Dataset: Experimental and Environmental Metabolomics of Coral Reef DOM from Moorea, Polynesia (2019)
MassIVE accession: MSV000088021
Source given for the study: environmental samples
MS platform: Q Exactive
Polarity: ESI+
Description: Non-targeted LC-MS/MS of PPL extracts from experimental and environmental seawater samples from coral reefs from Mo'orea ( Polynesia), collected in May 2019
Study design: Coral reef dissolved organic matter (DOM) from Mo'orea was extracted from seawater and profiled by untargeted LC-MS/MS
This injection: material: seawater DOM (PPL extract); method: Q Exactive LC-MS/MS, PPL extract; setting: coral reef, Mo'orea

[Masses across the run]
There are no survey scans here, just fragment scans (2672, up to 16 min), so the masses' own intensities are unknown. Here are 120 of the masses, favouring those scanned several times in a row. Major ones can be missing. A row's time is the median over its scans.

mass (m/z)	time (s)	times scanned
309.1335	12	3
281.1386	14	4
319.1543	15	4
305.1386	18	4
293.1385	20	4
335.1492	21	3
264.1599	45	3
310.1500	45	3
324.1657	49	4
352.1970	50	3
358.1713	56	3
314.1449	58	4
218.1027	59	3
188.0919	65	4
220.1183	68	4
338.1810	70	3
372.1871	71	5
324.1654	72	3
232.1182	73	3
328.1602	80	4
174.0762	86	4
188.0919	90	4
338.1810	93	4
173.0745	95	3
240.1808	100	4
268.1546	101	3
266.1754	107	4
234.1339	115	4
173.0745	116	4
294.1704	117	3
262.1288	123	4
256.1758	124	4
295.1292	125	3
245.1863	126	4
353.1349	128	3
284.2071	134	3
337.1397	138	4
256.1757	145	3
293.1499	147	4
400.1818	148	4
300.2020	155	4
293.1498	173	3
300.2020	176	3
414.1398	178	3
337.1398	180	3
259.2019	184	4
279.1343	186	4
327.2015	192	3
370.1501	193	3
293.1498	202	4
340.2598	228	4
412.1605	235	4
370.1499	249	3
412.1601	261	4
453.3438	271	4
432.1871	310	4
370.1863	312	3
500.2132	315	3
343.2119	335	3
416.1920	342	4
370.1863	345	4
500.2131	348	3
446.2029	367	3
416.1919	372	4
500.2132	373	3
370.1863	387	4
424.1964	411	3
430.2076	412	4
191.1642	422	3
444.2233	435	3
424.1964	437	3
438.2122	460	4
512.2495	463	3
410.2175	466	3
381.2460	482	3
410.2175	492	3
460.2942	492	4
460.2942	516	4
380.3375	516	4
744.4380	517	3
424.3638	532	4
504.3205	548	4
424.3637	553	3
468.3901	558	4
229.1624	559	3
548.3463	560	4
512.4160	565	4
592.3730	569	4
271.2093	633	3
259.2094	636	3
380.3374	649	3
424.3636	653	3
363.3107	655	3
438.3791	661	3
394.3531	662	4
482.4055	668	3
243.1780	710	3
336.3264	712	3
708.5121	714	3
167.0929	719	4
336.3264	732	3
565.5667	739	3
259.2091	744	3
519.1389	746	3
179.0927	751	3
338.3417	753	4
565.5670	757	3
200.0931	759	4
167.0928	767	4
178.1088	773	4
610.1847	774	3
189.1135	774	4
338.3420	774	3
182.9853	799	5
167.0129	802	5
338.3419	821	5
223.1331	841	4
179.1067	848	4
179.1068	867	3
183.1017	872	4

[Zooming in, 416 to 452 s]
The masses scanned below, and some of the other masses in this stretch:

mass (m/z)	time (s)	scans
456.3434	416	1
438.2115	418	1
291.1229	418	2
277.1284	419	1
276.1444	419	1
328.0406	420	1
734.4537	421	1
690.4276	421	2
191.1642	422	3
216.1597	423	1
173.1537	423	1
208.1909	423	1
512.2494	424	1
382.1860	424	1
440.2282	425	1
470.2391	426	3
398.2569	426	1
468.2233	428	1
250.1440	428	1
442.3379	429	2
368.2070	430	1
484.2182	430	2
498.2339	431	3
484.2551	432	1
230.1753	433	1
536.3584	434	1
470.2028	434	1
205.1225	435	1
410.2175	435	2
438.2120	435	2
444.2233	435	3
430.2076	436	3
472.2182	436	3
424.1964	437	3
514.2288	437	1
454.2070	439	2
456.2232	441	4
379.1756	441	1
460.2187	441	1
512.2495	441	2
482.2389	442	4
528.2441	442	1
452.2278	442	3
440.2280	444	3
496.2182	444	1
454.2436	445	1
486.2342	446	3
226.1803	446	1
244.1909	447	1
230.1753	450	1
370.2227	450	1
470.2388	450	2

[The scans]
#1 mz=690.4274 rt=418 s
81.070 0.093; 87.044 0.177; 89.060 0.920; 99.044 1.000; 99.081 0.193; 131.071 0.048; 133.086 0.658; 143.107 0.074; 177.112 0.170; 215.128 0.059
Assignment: C31H64NO15+; most likely C31H60O15 as [M+NH4]+. No structure assigned. Class: Organooxygen compounds.
Candidates for C31H60O15 [M+NH4]+, with the chance of each: C#CCOCCOCCOCCOCCOCCOCCOCCOCCOCCOCCOCCOCCOCCOCCO, p=19%; C=CC(=O)OCCOCCOCCOCCOCCOCCOCCOCCOCCOCCOCCOCCOCCOCC, p=6%; something else, p=75%
Peak formulas, by exact mass: 81.070: C6H9+; 87.044: C4H7O2+; 89.060: C4H9O2+; 99.044: C5H7O2+; 99.081: C6H11O+; 131.071: C6H11O3+; 133.086: C6H13O3+; 143.107: C8H15O2+; 177.112: C8H17O4+; 215.128: C11H19O4+

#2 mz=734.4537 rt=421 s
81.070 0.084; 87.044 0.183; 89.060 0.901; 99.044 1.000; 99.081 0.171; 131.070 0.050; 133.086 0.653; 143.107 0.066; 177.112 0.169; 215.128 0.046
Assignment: C33H68NO16+; most likely C33H64O16 as [M+NH4]+. No structure assigned.
Peak formulas, by exact mass: 81.070: C6H9+; 87.044: C4H7O2+; 89.060: C4H9O2+; 99.044: C5H7O2+; 99.081: C6H11O+; 131.070: C6H11O3+; 133.086: C6H13O3+; 143.107: C8H15O2+; 177.112: C8H17O4+; 215.128: C11H19O4+

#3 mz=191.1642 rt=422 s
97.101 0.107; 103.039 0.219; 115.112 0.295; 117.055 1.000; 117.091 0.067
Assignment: Tentative composition C10H23O3+. Some main peaks are unassigned, so the spectrum may be mixed.

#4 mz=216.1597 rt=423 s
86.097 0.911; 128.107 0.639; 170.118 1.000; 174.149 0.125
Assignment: Best structure, with high confidence: Ethyl 3-(N-butylacetamido)propionate, CCCCN(CCC(=O)OCC)C(C)=O (C11H21NO3, [M+H]+). Class: Carboxylic acids and derivatives.
Candidates for C11H21NO3 [M+H]+, with the chance of each: Ethyl 3-(N-butylacetamido)propionate, CCCCN(CCC(=O)OCC)C(C)=O, p=96%; something else, p=4%
Peak formulas, by exact mass: 86.097: C5H12N+ loss of C6H10O3; 128.107: C7H14NO+ from *CN(CCCC)C(C)=O; 170.118: C9H16NO2+ loss of C2H6O; 174.149: C9H20NO2+ loss of C2H2O

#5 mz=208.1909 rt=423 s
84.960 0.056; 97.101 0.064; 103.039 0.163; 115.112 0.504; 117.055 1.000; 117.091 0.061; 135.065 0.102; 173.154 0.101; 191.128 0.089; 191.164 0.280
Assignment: C10H26NO3+; most likely C10H22O3 as [M+NH4]+. No structure assigned. Some main peaks are unassigned, so the spectrum may be mixed.

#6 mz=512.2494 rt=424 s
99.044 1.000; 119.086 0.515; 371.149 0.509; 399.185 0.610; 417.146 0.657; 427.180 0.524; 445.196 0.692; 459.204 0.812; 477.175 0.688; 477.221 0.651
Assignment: Ion formula C25H38NO10+; adduct and structure open. This scan alone may not settle the call.
Peak formulas, by exact mass: 99.044: C5H7O2+; 119.086: C9H11+; 445.196: C20H31NO10+•

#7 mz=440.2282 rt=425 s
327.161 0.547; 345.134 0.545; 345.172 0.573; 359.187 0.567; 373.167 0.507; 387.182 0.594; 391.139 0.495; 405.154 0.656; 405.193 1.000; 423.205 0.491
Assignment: C22H34NO8+; most likely C22H30O8 as [M+NH4]+. No structure assigned.

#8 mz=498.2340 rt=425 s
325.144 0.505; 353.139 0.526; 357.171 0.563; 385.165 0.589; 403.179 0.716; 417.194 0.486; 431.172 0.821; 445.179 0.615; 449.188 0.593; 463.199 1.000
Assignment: C24H36NO10+; most likely C24H32O10 as [M+NH4]+. No structure assigned.
Peak formulas, by exact mass: 353.139: C21H21O5+; 357.171: C21H25O5+; 385.165: C22H25O6+

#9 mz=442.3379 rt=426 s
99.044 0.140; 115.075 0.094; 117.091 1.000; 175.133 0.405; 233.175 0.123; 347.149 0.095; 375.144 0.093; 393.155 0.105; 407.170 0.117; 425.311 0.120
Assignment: [M+NH4]+ of C21H44O8; probably PPG (7), CC(O)COC(C)COC(C)COC(C)COC(C)COC(C)COC(C)CO or a near isomer. Class: Organooxygen compounds.
Candidates for C21H44O8 [M+NH4]+, with the chance of each: PPG (7), CC(O)COC(C)COC(C)COC(C)COC(C)COC(C)COC(C)CO, p=10%; something else, p=90%
Peak formulas, by exact mass: 99.044: C5H7O2+; 115.075: C6H11O2+; 117.091: C6H13O2+; 175.133: C9H19O3+; 233.175: C12H25O4+; 425.311: C21H45O8+ loss of NH3

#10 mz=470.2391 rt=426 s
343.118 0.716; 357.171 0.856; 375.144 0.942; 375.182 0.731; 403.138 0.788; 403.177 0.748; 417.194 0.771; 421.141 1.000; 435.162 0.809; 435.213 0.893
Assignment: C23H36NO9+; most likely C23H32O9 as [M+NH4]+. No structure assigned.

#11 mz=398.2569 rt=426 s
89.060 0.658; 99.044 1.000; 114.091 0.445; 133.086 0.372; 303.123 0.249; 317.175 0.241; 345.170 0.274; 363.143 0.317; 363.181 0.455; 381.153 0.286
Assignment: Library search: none. No confident formula. By mass alone: 133.086 C6H13O3+, 114.091 C6H12NO+, 99.044 C5H7O2+, 89.060 C4H9O2+. Commonly read as 133.086 (polyethylene glycol unit), 89.060 (polyethylene glycol unit), though other structures fit.

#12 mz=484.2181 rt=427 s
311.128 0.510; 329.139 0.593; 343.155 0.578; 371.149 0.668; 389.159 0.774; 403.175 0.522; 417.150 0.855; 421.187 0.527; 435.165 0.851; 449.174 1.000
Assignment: Ion formula C23H34NO10+; adduct and structure open.
Peak formulas, by exact mass: 343.155: C20H23O5+; 371.149: C21H23O6+; 389.159: C21H25O7+; 403.175: C22H27O7+; 421.187: C22H29O8+ loss of CH5NO2; 435.165: C22H27O9+

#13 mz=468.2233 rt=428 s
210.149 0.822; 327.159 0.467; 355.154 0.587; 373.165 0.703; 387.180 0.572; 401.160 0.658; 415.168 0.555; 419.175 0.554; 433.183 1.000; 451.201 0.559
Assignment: Ion formula C23H34NO9+; adduct and structure open.
Peak formulas, by exact mass: 210.149: C12H20NO2+; 327.159: C20H23O4+; 355.154: C21H23O5+; 373.165: C21H25O6+; 387.180: C22H27O6+; 401.160: C22H25O7+

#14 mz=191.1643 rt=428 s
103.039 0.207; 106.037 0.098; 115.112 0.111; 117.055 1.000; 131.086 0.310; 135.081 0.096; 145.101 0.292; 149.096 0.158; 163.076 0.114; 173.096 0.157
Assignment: Appears at about the same time as scan 5, and together they fit one molecule, C10H22O3, as [M+NH4]+ there and [M+H]+ here. The ion is then C10H23O3+.

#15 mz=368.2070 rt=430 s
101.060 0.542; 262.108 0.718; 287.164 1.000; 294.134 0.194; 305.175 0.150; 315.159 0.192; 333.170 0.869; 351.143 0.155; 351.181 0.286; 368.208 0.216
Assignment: C19H30NO6+; most likely C19H26O6 as [M+NH4]+. No structure assigned.
Peak formulas, by exact mass: 101.060: C5H9O2+; 287.164: C18H23O3+; 294.134: C15H20NO5+ loss of C4H10O; 305.175: C18H25O4+ loss of CH5NO2; 315.159: C19H23O4+ loss of 2 H2O + NH3; 333.170: C19H25O5+ loss of H2O + NH3; 351.181: C19H27O6+ loss of NH3; 368.208: C19H30NO6+ (precursor)

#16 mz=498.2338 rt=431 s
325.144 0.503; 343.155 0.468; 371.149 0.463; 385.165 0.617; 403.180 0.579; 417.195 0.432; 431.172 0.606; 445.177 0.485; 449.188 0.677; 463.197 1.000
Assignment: C24H36NO10+; most likely C24H32O10 as [M+NH4]+. No structure assigned.
Peak formulas, by exact mass: 371.149: C21H23O6+; 385.165: C22H25O6+; 431.172: C23H27O8+; 463.197: C24H31O9+ loss of H2O + NH3

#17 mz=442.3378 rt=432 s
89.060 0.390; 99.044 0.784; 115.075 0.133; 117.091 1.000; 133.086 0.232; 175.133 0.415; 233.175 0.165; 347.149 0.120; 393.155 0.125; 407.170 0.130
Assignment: Tentatively PPG (7), CC(O)COC(C)COC(C)COC(C)COC(C)COC(C)COC(C)CO or a related isomer (C21H44O8, [M+NH4]+).
Candidates for C21H44O8 [M+NH4]+, with the chance of each: PPG (7), CC(O)COC(C)COC(C)COC(C)COC(C)COC(C)COC(C)CO, p=8%; OCCCOCCCOCCCOCCCOCCCOCCCOCCCO, p=3%; something else, p=89%
Peak formulas, by exact mass: 89.060: C4H9O2+; 99.044: C5H7O2+; 115.075: C6H11O2+; 117.091: C6H13O2+; 133.086: C6H13O3+; 175.133: C9H19O3+; 233.175: C12H25O4+

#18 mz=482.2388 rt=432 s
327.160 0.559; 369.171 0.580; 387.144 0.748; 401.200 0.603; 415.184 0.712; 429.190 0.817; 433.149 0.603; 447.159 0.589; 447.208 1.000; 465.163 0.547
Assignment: Ion formula C24H36NO9+; adduct and structure open.

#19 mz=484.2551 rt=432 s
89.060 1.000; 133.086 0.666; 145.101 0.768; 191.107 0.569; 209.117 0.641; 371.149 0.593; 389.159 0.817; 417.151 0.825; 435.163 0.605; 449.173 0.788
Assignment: Ion formula C24H38NO9+; adduct and structure open.
Peak formulas, by exact mass: 89.060: C4H9O2+; 133.086: C6H13O3+; 145.101: C11H13+; 191.107: C12H15O2+; 209.117: C12H17O3+; 371.149: C21H23O6+; 389.159: C21H25O7+

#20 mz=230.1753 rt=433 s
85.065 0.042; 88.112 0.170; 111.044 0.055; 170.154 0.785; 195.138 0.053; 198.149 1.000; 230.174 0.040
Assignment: C12H24NO3+; most likely C12H23NO3 as [M+H]+. No structure assigned. Class: Fatty Acyls.
Peak formulas, by exact mass: 85.065: C5H9O+ loss of C7H15NO2; 88.112: C5H14N+ loss of C7H10O3; 111.044: C6H7O2+; 170.154: C10H20NO+ loss of C2H4O2; 195.138: C12H19O2+ loss of H2O + NH3; 198.149: C11H20NO2+ loss of CH4O; 230.174: C12H24NO3+ (precursor)

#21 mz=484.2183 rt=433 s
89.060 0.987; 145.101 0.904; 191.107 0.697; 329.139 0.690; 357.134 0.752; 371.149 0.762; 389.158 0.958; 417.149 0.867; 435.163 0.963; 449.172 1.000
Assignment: Ion formula C23H34NO10+; adduct and structure open.
Peak formulas, by exact mass: 89.060: C4H9O2+; 145.101: C11H13+; 191.107: C12H15O2+; 357.134: C20H21O6+; 371.149: C21H23O6+

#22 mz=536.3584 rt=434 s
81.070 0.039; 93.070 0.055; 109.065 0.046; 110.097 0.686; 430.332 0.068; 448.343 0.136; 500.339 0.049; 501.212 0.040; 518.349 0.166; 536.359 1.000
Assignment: Ion formula C30H50NO7+; adduct and structure open.
Peak formulas, by exact mass: 81.070: C6H9+; 93.070: C7H9+; 109.065: C7H9O+; 110.097: C7H12N+; 430.332: C27H44NO3+ loss of C3H6O4; 448.343: C27H46NO4+ loss of C3H4O3; 500.339: C30H46NO5+ loss of 2 H2O; 518.349: C30H48NO6+ loss of H2O; 536.359: C30H50NO7+ (precursor)

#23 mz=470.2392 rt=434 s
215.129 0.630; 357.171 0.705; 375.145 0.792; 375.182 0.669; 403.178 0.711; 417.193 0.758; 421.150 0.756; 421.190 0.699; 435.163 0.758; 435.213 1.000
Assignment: C23H36NO9+; most likely C23H32O9 as [M+NH4]+. No structure assigned.

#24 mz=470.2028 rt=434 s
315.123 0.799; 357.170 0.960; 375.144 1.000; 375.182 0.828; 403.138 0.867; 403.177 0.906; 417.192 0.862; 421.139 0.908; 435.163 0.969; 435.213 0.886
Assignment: C22H32NO10+; most likely C22H28O10 as [M+NH4]+. No structure assigned.
Peak formulas, by exact mass: 357.170: C21H25O5+; 375.144: C20H23O7+; 375.182: C21H27O6+ loss of CH5NO4

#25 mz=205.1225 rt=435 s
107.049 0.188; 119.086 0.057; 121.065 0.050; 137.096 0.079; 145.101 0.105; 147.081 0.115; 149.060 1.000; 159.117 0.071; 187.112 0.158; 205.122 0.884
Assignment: Ion formula C13H17O2+; adduct and structure open.
Peak formulas, by exact mass: 107.049: C7H7O+ loss of C6H10O; 119.086: C9H11+ loss of C4H6O2; 121.065: C8H9O+ loss of C5H8O; 137.096: C9H13O+ loss of C4H4O; 145.101: C11H13+ loss of C2H4O2; 147.081: C10H11O+ loss of C3H6O; 149.060: C9H9O2+ loss of C4H8; 159.117: C12H15+ loss of CH2O2; 187.112: C13H15O+ loss of H2O; 205.122: C13H17O2+ (precursor)

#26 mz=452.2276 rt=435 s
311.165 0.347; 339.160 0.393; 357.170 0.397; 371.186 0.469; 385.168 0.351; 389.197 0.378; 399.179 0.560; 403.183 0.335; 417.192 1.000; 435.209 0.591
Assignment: C23H34NO8+; most likely C23H30O8 as [M+NH4]+. No structure assigned.
Peak formulas, by exact mass: 311.165: C20H23O3+; 339.160: C21H23O4+; 357.170: C21H25O5+; 371.186: C22H27O5+; 389.197: C22H29O6+ loss of CH5NO2; 417.192: C23H29O7+ loss of H2O + NH3

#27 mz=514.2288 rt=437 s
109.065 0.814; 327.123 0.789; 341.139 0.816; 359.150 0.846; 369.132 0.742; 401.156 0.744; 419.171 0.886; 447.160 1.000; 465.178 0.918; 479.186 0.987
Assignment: Tentative composition C24H36NO11+.
Peak formulas, by exact mass: 109.065: C7H9O+; 419.171: C22H27O8+

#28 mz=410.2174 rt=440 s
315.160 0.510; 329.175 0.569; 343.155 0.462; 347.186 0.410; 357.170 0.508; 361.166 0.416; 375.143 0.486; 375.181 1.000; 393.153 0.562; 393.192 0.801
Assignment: C21H32NO7+; most likely C21H28O7 as [M+NH4]+. No structure assigned.
Peak formulas, by exact mass: 315.160: C19H23O4+; 329.175: C20H25O4+; 343.155: C20H23O5+; 347.186: C20H27O5+ loss of CH5NO2; 357.170: C21H25O5+ loss of 2 H2O + NH3; 361.166: C20H25O6+; 375.181: C21H27O6+ loss of H2O + NH3; 393.192: C21H29O7+ loss of NH3

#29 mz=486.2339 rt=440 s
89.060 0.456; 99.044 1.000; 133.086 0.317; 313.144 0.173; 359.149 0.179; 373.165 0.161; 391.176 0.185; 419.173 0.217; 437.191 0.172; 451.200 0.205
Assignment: C23H36NO10+; most likely C23H32O10 as [M+NH4]+. No structure assigned.
Peak formulas, by exact mass: 89.060: C4H9O2+; 99.044: C5H7O2+; 133.086: C6H13O3+; 359.149: C20H23O6+; 373.165: C21H25O6+; 391.176: C21H27O7+

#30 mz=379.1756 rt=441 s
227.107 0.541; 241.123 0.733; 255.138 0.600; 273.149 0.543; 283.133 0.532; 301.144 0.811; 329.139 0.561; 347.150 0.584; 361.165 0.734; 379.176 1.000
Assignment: Ion formula C20H27O7+; adduct and structure open.
Peak formulas, by exact mass: 227.107: C15H15O2+ loss of C5H12O5; 241.123: C16H17O2+ loss of C4H10O5; 255.138: C17H19O2+ loss of C3H8O5; 273.149: C17H21O3+ loss of C3H6O4; 283.133: C18H19O3+; 301.144: C18H21O4+ loss of C2H6O3; 329.139: C19H21O5+; 347.150: C19H23O6+ loss of CH4O; 361.165: C20H25O6+ loss of H2O; 379.176: C20H27O7+ (precursor)

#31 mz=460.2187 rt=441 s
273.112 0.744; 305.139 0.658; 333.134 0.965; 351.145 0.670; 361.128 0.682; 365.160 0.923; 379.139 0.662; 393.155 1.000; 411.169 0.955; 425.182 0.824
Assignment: C21H34NO10+; most likely C21H30O10 as [M+NH4]+. No structure assigned.
Peak formulas, by exact mass: 333.134: C18H21O6+; 351.145: C18H23O7+; 361.128: C19H21O7+; 365.160: C19H25O7+; 379.139: C19H23O8+; 393.155: C20H25O8+; 425.182: C21H29O9+ loss of H2O + NH3

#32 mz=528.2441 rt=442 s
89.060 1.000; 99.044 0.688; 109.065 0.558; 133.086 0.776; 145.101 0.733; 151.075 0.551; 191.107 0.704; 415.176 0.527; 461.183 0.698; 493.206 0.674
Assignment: Ion formula C25H38NO11+; adduct and structure open.
Peak formulas, by exact mass: 89.060: C4H9O2+; 99.044: C5H7O2+; 109.065: C7H9O+; 133.086: C6H13O3+; 145.101: C11H13+; 151.075: C9H11O2+; 191.107: C12H15O2+; 415.176: C23H27O7+; 493.206: C25H33O10+ loss of H2O + NH3

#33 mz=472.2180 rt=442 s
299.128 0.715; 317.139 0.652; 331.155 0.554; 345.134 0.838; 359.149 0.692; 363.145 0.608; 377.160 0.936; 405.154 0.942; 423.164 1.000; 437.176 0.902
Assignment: Ion formula C22H34NO10+; adduct and structure open.
Peak formulas, by exact mass: 331.155: C19H23O5+; 345.134: C19H21O6+; 359.149: C20H23O6+; 363.145: C19H23O7+; 377.160: C20H25O7+; 405.154: C21H25O8+; 423.164: C21H27O9+

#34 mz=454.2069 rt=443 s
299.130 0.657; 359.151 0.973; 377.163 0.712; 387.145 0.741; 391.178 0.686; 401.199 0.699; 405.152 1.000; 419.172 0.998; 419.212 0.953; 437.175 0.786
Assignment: Ion formula C22H32NO9+; adduct and structure open. This scan alone may not settle the call.

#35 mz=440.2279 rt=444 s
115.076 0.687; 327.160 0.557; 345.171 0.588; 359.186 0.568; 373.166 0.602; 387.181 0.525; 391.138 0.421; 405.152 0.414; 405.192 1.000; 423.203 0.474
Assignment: C22H34NO8+; most likely C22H30O8 as [M+NH4]+. No structure assigned.
Peak formulas, by exact mass: 115.076: C6H11O2+; 327.160: C20H23O4+; 345.171: C20H25O5+; 359.186: C21H27O5+; 373.166: C21H25O6+; 387.181: C22H27O6+ loss of 2 H2O + NH3; 405.192: C22H29O7+ loss of H2O + NH3; 423.203: C22H31O8+ loss of NH3

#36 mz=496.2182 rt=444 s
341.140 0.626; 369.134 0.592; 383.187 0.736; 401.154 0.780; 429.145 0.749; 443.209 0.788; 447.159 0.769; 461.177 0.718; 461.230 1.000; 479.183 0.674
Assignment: Tentative composition C24H34NO10+.

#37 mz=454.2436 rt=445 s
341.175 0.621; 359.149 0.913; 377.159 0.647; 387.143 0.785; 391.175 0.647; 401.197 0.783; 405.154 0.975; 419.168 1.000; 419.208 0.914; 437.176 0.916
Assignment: C23H36NO8+; most likely C23H32O8 as [M+NH4]+. No structure assigned.

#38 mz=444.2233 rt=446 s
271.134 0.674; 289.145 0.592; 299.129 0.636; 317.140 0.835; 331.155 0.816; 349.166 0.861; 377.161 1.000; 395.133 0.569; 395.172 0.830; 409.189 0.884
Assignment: C21H34NO9+; most likely C21H30O9 as [M+NH4]+. No structure assigned.

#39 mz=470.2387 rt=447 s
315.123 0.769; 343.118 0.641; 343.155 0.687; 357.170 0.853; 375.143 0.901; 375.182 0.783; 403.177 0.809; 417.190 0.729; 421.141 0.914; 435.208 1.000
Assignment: C23H36NO9+; most likely C23H32O9 as [M+NH4]+. No structure assigned.

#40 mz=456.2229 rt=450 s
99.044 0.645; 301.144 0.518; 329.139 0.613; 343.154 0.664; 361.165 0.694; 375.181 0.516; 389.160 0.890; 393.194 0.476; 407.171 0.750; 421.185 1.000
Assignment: C22H34NO9+; most likely C22H30O9 as [M+NH4]+. No structure assigned.
Peak formulas, by exact mass: 99.044: C5H7O2+; 329.139: C19H21O5+; 343.154: C20H23O5+; 361.165: C20H25O6+; 375.181: C21H27O6+; 389.160: C21H25O7+; 407.171: C21H27O8+

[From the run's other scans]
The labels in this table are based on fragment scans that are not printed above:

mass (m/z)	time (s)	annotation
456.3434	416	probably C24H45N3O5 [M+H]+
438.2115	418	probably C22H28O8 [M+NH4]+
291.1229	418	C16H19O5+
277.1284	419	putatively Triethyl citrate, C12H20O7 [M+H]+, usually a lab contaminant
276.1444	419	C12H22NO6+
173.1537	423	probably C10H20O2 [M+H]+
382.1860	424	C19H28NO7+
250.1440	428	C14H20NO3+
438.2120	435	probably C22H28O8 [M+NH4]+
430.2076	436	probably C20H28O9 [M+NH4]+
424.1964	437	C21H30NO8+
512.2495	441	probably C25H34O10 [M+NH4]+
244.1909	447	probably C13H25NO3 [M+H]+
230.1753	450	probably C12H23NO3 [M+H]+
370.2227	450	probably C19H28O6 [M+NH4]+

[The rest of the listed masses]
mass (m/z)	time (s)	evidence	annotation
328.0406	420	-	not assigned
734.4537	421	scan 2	probably C33H64O16 [M+NH4]+, in a PEG-type series, so probably a contaminant
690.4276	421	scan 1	probably C31H60O15 [M+NH4]+, in a PEG-type series, so probably a contaminant
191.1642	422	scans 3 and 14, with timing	probably [M+H]+ of the molecule that gives 208.1909 (C10H22O3)
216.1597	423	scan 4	Ethyl 3-(N-butylacetamido)propionate, C11H21NO3 [M+H]+
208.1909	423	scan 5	probably C10H22O3 [M+NH4]+ (the spectrum may be mixed)
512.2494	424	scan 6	probably C25H38NO10+
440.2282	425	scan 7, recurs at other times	probably C22H30O8 [M+NH4]+ (perhaps background, or a peak's tail)
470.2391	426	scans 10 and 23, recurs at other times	probably C23H32O9 [M+NH4]+ (perhaps background, or a peak's tail)
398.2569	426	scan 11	not assigned
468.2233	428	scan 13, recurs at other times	C23H34NO9+ (perhaps background, or a peak's tail)
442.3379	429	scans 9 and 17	likely PPG (7) or an isomer, C21H44O8 [M+NH4]+, usually a lab contaminant
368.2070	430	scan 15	probably C19H26O6 [M+NH4]+
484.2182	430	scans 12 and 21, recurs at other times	C23H34NO10+ (perhaps background, or a peak's tail)
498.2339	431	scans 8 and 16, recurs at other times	probably C24H32O10 [M+NH4]+ (perhaps background, or a peak's tail)
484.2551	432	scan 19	C24H38NO9+
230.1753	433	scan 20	probably C12H23NO3 [M+H]+
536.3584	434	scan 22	C30H50NO7+
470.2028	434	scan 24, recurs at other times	probably C22H28O10 [M+NH4]+ (perhaps background, or a peak's tail)
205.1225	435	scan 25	C13H17O2+
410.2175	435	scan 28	probably C21H28O7 [M+NH4]+
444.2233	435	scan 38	probably C21H30O9 [M+NH4]+
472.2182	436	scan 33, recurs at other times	C22H34NO10+ (perhaps background, or a peak's tail)
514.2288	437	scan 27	tentatively C24H36NO11+
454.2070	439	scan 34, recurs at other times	probably C22H32NO9+ (perhaps background, or a peak's tail)
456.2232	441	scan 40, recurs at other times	probably C22H30O9 [M+NH4]+ (perhaps background, or a peak's tail)
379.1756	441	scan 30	C20H27O7+
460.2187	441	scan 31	probably C21H30O10 [M+NH4]+
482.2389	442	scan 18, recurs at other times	probably C24H36NO9+ (perhaps background, or a peak's tail)
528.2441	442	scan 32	C25H38NO11+
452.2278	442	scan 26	probably C23H30O8 [M+NH4]+
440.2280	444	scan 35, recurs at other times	probably C22H30O8 [M+NH4]+ (perhaps background, or a peak's tail)
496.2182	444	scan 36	tentatively C24H34NO10+
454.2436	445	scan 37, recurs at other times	probably C23H32O8 [M+NH4]+ (perhaps background, or a peak's tail)
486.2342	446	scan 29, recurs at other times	probably C23H32O10 [M+NH4]+ (perhaps background, or a peak's tail)
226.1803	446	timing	probably [M+H-H2O]+ of the molecule that gives 244.1909 (C13H25NO3)
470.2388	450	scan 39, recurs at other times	probably C23H32O9 [M+NH4]+ (perhaps background, or a peak's tail)

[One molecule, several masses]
- At 423 s, 2 masses probably come from one molecule, C10H22O3: 208.1909 [M+NH4]+ and 191.1642 [M+H]+.
- At 447 s, 2 masses probably come from one molecule, C13H25NO3: 244.1909 [M+H]+ and 226.1803 [M+H-H2O]+.